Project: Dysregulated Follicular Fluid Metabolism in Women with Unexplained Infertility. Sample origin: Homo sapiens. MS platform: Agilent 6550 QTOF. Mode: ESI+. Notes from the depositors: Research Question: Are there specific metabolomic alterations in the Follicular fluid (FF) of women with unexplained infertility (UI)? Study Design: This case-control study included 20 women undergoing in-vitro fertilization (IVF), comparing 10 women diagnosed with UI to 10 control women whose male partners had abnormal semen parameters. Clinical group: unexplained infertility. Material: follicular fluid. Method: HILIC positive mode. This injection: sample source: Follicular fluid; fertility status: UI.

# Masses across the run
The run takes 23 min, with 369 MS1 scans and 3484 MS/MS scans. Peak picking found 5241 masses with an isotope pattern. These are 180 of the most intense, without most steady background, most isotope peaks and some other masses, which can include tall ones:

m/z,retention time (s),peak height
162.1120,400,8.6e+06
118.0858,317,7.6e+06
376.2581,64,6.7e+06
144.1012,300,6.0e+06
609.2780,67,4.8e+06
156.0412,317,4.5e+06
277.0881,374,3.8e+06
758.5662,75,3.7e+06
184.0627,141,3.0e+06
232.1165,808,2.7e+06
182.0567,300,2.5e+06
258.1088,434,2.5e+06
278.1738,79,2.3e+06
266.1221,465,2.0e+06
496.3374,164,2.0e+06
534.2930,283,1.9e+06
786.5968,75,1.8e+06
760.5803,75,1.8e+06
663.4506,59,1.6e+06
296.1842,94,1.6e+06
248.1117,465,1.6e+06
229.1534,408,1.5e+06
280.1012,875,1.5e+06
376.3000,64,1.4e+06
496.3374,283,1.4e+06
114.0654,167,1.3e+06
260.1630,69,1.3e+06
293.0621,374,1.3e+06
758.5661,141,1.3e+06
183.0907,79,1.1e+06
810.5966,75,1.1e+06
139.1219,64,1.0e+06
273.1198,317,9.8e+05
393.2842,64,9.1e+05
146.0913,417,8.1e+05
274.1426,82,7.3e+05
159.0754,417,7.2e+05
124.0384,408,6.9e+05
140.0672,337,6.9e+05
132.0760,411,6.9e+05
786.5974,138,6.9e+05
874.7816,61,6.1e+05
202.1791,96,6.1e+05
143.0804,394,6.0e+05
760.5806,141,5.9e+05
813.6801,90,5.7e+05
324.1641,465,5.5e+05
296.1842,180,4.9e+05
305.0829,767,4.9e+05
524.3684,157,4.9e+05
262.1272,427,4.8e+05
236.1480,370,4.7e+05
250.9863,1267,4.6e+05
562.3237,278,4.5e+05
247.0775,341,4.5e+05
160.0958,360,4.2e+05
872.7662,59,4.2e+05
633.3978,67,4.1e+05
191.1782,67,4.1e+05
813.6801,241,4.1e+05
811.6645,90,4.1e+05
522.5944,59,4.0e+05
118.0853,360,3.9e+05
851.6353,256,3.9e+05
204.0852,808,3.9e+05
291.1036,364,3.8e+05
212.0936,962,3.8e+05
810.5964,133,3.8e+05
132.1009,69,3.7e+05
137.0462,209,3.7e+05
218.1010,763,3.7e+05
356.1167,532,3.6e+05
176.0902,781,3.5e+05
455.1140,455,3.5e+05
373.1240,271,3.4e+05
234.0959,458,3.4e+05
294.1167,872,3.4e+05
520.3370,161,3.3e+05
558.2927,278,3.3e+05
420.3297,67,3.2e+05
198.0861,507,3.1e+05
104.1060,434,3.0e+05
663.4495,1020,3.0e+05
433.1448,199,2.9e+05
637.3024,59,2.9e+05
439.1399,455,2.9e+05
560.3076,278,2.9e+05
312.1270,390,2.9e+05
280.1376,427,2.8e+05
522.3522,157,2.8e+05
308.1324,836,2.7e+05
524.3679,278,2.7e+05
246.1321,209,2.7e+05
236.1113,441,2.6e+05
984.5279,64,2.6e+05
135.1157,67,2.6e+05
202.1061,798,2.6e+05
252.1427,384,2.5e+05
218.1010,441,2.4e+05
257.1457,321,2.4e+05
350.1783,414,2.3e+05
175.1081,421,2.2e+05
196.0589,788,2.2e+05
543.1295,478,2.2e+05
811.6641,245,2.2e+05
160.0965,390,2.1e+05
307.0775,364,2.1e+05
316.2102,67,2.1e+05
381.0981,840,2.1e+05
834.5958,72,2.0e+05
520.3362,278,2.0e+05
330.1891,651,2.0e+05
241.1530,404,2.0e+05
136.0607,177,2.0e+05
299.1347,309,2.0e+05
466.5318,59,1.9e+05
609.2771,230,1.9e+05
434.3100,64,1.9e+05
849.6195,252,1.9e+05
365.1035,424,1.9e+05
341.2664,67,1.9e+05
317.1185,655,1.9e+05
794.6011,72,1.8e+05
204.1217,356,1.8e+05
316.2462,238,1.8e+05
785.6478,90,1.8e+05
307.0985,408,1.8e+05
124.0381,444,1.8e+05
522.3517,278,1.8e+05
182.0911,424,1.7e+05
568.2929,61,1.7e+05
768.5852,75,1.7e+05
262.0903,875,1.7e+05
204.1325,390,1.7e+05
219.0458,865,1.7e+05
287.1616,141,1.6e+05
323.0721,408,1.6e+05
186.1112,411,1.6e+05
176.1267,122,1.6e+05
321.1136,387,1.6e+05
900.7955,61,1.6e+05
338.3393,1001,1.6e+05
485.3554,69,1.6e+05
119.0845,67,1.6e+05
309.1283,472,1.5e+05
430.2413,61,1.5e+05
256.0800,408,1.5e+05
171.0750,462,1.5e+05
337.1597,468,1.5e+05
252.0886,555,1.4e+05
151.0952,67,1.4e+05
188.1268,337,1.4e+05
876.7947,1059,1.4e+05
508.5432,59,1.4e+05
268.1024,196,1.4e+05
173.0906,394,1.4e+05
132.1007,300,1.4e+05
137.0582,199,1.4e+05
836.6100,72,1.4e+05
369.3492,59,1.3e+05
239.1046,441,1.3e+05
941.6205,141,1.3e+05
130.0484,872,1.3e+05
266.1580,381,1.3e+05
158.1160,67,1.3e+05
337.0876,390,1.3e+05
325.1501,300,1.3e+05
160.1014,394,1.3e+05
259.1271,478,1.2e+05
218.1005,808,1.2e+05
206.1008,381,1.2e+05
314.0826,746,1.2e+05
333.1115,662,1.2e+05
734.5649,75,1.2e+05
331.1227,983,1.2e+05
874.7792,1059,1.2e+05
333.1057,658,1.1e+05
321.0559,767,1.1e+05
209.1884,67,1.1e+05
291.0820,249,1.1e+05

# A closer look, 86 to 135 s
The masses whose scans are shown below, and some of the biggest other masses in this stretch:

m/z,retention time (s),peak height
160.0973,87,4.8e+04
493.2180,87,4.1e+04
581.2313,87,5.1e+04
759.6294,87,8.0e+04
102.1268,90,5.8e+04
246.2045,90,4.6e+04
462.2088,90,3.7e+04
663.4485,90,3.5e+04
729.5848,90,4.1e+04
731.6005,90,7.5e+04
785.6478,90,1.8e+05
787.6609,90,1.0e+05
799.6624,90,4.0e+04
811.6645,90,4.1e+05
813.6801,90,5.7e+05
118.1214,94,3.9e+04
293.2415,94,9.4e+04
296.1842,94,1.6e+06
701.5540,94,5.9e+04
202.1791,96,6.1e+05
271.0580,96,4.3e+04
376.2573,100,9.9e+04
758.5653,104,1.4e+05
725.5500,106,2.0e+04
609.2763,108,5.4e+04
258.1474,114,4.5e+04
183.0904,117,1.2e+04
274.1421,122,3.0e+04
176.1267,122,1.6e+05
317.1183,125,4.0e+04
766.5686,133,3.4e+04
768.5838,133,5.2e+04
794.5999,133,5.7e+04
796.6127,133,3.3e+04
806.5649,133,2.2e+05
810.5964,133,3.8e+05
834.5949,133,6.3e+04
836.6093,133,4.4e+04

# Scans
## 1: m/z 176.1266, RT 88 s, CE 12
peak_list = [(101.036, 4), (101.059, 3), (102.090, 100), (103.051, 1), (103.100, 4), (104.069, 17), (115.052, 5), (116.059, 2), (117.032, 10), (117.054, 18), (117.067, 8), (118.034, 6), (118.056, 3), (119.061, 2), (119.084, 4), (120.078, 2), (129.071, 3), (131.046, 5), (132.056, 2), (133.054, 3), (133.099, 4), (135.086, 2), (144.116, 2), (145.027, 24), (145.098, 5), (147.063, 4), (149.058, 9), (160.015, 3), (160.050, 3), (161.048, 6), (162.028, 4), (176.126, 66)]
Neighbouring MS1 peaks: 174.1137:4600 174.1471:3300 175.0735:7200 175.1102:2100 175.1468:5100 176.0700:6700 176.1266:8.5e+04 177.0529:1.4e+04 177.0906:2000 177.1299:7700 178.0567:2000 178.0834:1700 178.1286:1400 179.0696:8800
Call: Neutral losses: C3H9N to 117.054. By mass alone: 117.054 C5H9O3+, 102.090 C5H12NO+. Tentative formulas, best first: C8H18NO3+, score 0.20. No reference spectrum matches.

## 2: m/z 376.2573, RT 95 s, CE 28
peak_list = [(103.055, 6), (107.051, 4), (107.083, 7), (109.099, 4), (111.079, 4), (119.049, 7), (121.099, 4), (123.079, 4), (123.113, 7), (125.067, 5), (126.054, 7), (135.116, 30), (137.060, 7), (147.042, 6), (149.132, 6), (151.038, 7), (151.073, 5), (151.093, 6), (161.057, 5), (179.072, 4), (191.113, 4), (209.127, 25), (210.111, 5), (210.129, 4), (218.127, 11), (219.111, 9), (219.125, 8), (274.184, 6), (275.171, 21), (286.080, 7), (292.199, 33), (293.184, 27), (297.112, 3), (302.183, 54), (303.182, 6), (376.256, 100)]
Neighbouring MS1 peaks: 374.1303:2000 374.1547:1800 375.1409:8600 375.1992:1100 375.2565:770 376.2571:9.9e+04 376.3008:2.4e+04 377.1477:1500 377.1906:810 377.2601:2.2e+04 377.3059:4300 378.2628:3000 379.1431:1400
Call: [M+H]+ of C21H33N3O3; best candidate, uncertain: CC(C)(C)C(=O)Nc1cc(NC(=O)C(C)(C)C)cc(NC(=O)C(C)(C)C)c1. Confidence 0.65. Likely class: Benzene and substituted derivatives. A better scan would help confirm this.
Annotated peaks:
111.079 = C7H11O+
119.049 = C8H7O+
121.099 = C9H13+
123.079 = C8H11O+
126.054 = C6H8NO2+
135.116 = C10H15+
147.042 = C7H5N3O+•
149.132 = C11H17+
161.057 = C8H7N3O+•
209.127 = C11H17N2O2+
210.111 = C11H16NO3+
218.127 = C12H16N3O+
219.111 = C12H15N2O2+
292.199 = C16H26N3O2+ (C5H8O lost)
293.184 = C16H25N2O3+ (C5H9N lost)
302.183 = C17H24N3O2+ (C4H10O lost)
376.256 = C21H34N3O3+ precursor
Ranked candidates for C21H33N3O3 [M+H]+:
0.65 CC(C)(C)C(=O)Nc1cc(NC(=O)C(C)(C)C)cc(NC(=O)C(C)(C)C)c1
0.35 something else

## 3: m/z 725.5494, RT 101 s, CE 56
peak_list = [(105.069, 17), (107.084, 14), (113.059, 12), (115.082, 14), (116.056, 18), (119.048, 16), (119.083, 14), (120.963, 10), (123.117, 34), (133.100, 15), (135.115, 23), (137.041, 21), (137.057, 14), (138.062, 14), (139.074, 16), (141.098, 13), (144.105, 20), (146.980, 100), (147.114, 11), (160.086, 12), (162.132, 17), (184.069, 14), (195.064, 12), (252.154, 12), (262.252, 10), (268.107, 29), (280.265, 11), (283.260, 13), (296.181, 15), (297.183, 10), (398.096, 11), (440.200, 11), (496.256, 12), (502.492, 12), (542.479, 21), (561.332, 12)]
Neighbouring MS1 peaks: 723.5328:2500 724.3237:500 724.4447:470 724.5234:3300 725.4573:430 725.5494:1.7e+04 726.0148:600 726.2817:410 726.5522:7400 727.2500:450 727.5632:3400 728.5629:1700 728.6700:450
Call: By mass alone: 160.086 C9H10N3+, 139.074 C8H11O2+, 133.100 C10H13+, 113.059 C6H9O2+, 105.069 C8H9+. No formula scored well. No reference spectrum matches.

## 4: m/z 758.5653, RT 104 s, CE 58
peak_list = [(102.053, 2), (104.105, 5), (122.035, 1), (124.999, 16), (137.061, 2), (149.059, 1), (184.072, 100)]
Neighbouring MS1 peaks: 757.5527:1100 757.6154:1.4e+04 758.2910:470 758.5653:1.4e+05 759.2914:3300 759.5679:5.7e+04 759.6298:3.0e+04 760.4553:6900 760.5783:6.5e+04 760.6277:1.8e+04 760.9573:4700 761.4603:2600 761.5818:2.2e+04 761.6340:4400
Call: PC 34:2, C42H80NO8P, [M+H]+; phosphatidylcholine by its class-specific fragments.
Annotated peaks:
124.999 = C2H6O4P+
184.072 = C5H15NO4P+

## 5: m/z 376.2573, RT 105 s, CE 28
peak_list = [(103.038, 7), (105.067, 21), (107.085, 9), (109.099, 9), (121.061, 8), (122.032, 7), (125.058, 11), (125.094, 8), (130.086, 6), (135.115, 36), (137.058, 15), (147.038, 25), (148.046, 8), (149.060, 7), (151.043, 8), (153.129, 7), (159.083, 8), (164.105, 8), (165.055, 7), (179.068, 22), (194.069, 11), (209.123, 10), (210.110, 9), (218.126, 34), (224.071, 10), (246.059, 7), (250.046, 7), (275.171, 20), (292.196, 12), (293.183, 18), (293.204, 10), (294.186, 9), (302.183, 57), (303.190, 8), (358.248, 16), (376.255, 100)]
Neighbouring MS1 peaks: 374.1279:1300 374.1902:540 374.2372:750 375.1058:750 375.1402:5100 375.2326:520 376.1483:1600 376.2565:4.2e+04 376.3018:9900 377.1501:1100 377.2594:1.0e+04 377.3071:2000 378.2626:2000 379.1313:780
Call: [M+H]+ of C21H33N3O3; best candidate, uncertain: CC(C)(C)C(=O)Nc1cc(NC(=O)C(C)(C)C)cc(NC(=O)C(C)(C)C)c1. Confidence 0.65. Likely class: Benzene and substituted derivatives. A better scan would help confirm this.
Annotated peaks:
103.038 = C4H7O3+
107.085 = C8H11+
125.058 = C7H9O2+
135.115 = C10H15+
137.058 = C8H9O2+
164.105 = C10H14NO+
165.055 = C12H7N+•
179.068 = C10H11O3+
194.069 = C12H8N3+
210.110 = C11H16NO3+
218.126 = C12H16N3O+
293.183 = C16H25N2O3+ (C5H9N lost)
302.183 = C17H24N3O2+ (C4H10O lost)
303.190 = C17H25N3O2+•
376.255 = C21H34N3O3+ precursor
Ranked candidates for C21H33N3O3 [M+H]+:
0.65 CC(C)(C)C(=O)Nc1cc(NC(=O)C(C)(C)C)cc(NC(=O)C(C)(C)C)c1
0.35 something else

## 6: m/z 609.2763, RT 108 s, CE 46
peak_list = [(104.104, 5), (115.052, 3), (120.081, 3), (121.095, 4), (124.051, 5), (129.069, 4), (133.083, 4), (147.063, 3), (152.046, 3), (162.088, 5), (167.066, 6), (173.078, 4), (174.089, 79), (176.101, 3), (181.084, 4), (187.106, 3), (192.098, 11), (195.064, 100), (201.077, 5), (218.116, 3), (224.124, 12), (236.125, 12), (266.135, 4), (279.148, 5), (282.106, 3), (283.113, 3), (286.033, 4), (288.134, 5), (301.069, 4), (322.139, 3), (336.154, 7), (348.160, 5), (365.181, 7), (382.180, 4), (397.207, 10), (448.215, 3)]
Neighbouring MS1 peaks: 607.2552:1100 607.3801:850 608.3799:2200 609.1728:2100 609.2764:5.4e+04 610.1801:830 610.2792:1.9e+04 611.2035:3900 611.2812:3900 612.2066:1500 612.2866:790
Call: [M+H]+ of C33H40N2O9: Reserpine, COC(=O)C1C2CC3c4[nH]c5cc(OC)ccc5c4CCN3CC2CC(OC(=O)c2cc(OC)c(OC)c(OC)c2)C1OC, or an isomer much like it. Confidence 0.95.
Annotated peaks:
174.089 = C11H12NO+
181.084 = C10H13O3+
195.064 = C10H11O4+
236.125 = C13H18NO3+
266.135 = C14H20NO4+
286.033 = C14H8NO6+
288.134 = C20H18NO+
365.181 = C22H25N2O3+
397.207 = C23H29N2O4+
Ranked candidates for C33H40N2O9 [M+H]+:
0.44 Reserpine, COC(=O)C1C2CC3c4[nH]c5cc(OC)ccc5c4CCN3CC2CC(OC(=O)c2cc(OC)c(OC)c(OC)c2)C1OC
0.09 Methoserpidine, COC(=O)C1C2CC3c4[nH]c5ccc(OC)cc5c4CCN3CC2CC(OC(=O)c2cc(OC)c(OC)c(OC)c2)C1OC
0.47 something else

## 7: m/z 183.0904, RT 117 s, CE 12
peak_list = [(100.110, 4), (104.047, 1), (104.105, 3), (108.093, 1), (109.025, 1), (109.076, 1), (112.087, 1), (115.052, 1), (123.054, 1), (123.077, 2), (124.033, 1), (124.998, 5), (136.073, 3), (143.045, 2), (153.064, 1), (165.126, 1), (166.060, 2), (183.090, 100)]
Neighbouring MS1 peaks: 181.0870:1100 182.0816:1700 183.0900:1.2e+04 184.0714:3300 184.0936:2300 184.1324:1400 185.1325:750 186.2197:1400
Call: Composition C12H11N2+; not identified further. This ion alone may not settle the call.

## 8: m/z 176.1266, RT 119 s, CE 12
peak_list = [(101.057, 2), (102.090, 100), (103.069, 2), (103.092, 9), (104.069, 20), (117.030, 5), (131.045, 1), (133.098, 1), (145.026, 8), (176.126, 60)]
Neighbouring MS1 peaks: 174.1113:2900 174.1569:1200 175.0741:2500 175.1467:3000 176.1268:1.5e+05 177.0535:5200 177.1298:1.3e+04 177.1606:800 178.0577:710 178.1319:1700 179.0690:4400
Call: Ion formula probably C8H18NO3+. Confidence 0.77.
Annotated peaks:
102.090 = C5H12NO+ (C3H6O2 lost)
104.069 = C4H10NO2+ (C4H8O lost)
176.126 = C8H18NO3+ precursor

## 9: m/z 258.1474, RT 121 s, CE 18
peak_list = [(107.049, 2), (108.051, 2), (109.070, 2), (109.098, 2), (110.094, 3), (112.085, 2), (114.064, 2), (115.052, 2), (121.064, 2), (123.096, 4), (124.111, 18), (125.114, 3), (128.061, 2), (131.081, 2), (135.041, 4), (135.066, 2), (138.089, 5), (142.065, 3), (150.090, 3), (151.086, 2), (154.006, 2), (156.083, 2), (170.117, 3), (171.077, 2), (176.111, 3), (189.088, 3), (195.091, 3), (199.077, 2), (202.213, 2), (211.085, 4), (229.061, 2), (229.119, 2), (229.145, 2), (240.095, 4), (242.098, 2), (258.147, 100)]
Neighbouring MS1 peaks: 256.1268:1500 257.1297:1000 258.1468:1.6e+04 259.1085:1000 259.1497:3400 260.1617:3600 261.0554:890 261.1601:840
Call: By mass alone: 150.090 C9H12NO+, 124.111 C8H14N+, 121.064 C8H9O+. Tentative formulas, best first: C16H20NO2+, score 0.21. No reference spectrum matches.

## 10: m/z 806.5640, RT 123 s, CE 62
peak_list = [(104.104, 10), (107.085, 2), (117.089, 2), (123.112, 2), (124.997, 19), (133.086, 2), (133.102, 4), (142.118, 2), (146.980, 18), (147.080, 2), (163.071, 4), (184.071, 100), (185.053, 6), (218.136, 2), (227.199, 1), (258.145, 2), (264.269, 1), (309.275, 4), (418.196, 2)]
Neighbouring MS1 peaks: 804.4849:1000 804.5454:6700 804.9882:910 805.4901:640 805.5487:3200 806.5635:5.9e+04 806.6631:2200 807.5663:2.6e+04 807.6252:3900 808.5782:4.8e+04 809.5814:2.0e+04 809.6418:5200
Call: Ion formula probably C44H82NNaO8P+. This ion alone may not settle the call. Confidence 0.80.
Annotated peaks:
146.980 = C2H5NaO4P+
163.071 = C8H12NaO2+

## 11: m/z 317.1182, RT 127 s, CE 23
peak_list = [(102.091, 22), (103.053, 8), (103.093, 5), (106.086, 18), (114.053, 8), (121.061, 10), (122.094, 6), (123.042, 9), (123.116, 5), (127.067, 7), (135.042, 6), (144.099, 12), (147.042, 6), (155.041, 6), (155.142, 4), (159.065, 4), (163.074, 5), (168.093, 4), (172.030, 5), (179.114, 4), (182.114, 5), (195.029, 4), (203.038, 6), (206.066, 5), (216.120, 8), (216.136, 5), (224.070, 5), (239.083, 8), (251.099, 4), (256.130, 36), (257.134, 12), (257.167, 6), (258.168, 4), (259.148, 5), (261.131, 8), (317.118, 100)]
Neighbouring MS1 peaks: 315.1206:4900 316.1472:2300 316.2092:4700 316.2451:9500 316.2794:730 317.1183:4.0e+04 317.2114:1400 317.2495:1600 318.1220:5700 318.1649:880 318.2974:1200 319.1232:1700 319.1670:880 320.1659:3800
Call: By mass alone: 159.065 C8H7N4+, 123.116 C9H15+, 103.053 C8H7+, 102.091 C5H12NO+. No formula scored well. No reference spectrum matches.

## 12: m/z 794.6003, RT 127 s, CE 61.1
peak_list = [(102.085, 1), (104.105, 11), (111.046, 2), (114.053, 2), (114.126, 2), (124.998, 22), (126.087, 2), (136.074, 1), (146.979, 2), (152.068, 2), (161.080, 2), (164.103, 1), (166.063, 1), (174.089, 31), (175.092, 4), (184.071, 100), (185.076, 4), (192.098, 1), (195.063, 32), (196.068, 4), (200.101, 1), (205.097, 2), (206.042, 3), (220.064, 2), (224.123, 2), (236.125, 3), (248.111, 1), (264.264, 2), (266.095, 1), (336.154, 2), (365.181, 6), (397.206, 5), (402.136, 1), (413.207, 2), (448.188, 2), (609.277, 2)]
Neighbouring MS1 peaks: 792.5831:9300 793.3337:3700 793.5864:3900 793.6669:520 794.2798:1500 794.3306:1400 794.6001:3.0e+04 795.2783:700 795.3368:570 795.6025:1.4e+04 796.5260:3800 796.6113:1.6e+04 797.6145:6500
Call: Lipid: PC O-38:5 (C46H84NO7P, [M+H]+).
Annotated peaks:
104.105 = C5H14NO+
124.998 = C2H6O4P+
174.089 = C11H12NO+
184.071 = C5H15NO4P+
195.063 = C10H11O4+

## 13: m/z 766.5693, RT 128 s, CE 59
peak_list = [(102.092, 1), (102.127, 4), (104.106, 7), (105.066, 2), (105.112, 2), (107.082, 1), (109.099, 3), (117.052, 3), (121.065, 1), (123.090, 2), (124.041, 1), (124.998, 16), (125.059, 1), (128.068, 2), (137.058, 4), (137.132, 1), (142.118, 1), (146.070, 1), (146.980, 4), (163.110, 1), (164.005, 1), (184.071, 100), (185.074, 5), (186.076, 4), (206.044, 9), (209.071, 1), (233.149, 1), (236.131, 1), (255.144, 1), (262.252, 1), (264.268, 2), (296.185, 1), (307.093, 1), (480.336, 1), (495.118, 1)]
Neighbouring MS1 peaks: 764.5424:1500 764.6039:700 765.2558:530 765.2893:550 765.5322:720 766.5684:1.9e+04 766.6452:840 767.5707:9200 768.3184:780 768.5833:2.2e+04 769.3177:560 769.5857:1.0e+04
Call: Composition C44H81NO7P+; not identified further. Confidence 1.00. Likely class: Glycerophospholipids.
Annotated peaks:
104.106 = C5H14NO+
124.998 = C2H6O4P+
137.058 = C8H9O2+
184.071 = C5H15NO4P+

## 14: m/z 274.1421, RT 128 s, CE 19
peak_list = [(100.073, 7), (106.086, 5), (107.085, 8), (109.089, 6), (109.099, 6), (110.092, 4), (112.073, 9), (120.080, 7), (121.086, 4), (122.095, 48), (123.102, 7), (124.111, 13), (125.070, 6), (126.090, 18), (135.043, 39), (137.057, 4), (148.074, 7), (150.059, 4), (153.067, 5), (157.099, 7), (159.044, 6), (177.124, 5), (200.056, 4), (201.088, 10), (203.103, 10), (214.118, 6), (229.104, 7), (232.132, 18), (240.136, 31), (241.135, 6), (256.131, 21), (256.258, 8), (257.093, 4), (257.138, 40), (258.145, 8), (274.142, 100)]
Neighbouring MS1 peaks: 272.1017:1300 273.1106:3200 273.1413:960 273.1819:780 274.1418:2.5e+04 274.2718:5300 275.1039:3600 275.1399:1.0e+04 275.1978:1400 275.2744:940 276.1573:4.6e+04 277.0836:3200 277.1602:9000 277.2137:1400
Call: Composition C16H20NO3+; not identified further. Confidence 0.98.
Annotated peaks:
106.086 = C4H12NO2+
107.085 = C8H11+
109.099 = C8H13+
120.080 = C8H10N+
122.095 = C8H12N+
124.111 = C8H14N+
126.090 = C7H12NO+
135.043 = C8H7O2+
148.074 = C9H10NO+
157.099 = C12H13+
201.088 = C13H13O2+ (C3H7NO lost)
256.131 = C16H18NO2+ (H2O lost)
257.138 = C16H19NO2+•
274.142 = C16H20NO3+ precursor
Ranked candidates for C16H19NO3 [M+H]+:
0.42 Cc1cccc2c1C(=O)C1C(CC[N+]3([O-])CCCC13)O2
0.58 something else

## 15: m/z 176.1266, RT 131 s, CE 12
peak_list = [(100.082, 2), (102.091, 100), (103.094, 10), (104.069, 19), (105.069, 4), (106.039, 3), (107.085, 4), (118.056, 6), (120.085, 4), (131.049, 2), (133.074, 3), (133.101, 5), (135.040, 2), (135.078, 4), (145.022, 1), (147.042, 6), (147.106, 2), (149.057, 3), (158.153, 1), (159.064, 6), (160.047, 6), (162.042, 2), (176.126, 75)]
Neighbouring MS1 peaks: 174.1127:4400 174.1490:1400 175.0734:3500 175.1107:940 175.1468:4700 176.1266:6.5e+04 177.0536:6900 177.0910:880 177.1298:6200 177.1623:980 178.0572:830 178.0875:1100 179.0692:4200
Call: By mass alone: 102.091 C5H12NO+. Tentative formulas, best first: C8H18NO3+, score 0.14. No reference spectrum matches.

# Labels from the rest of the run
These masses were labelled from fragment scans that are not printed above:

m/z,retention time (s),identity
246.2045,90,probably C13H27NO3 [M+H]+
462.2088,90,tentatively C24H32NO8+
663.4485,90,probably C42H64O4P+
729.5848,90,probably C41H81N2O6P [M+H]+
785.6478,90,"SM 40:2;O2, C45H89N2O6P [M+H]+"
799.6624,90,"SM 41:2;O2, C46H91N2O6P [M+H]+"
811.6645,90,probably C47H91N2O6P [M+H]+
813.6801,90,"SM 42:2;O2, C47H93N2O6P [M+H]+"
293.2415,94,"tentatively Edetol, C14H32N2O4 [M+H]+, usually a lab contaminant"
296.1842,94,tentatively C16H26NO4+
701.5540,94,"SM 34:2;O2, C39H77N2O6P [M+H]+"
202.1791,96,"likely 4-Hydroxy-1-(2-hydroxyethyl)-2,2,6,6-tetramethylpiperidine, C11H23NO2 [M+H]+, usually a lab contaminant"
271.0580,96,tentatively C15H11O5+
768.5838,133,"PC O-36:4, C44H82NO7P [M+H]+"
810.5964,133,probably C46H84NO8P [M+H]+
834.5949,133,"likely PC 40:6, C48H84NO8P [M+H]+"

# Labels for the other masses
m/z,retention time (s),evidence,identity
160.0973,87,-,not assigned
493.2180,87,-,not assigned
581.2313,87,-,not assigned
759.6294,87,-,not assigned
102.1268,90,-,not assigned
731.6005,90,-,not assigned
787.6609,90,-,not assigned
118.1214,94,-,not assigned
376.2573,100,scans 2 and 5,"tentatively CC(C)(C)C(=O)Nc1cc(NC(=O)C(C)(C)C)cc(NC(=O)C(C)(C)C)c1, C21H33N3O3 [M+H]+, usually a lab contaminant"
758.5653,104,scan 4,"PC 34:2, C42H80NO8P [M+H]+"
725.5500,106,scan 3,not assigned
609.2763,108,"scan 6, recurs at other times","Reserpine or an isomer, C33H40N2O9 [M+H]+, often an added standard (perhaps background, or a peak's tail)"
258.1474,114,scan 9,not assigned
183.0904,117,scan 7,probably C12H11N2+
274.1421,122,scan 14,C16H20NO3+
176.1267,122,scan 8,tentatively C8H18NO3+
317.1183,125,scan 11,not assigned
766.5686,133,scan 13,C44H81NO7P+
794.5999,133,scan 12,"PC O-38:5, C46H84NO7P [M+H]+"
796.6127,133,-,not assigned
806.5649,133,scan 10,tentatively C44H82NNaO8P+
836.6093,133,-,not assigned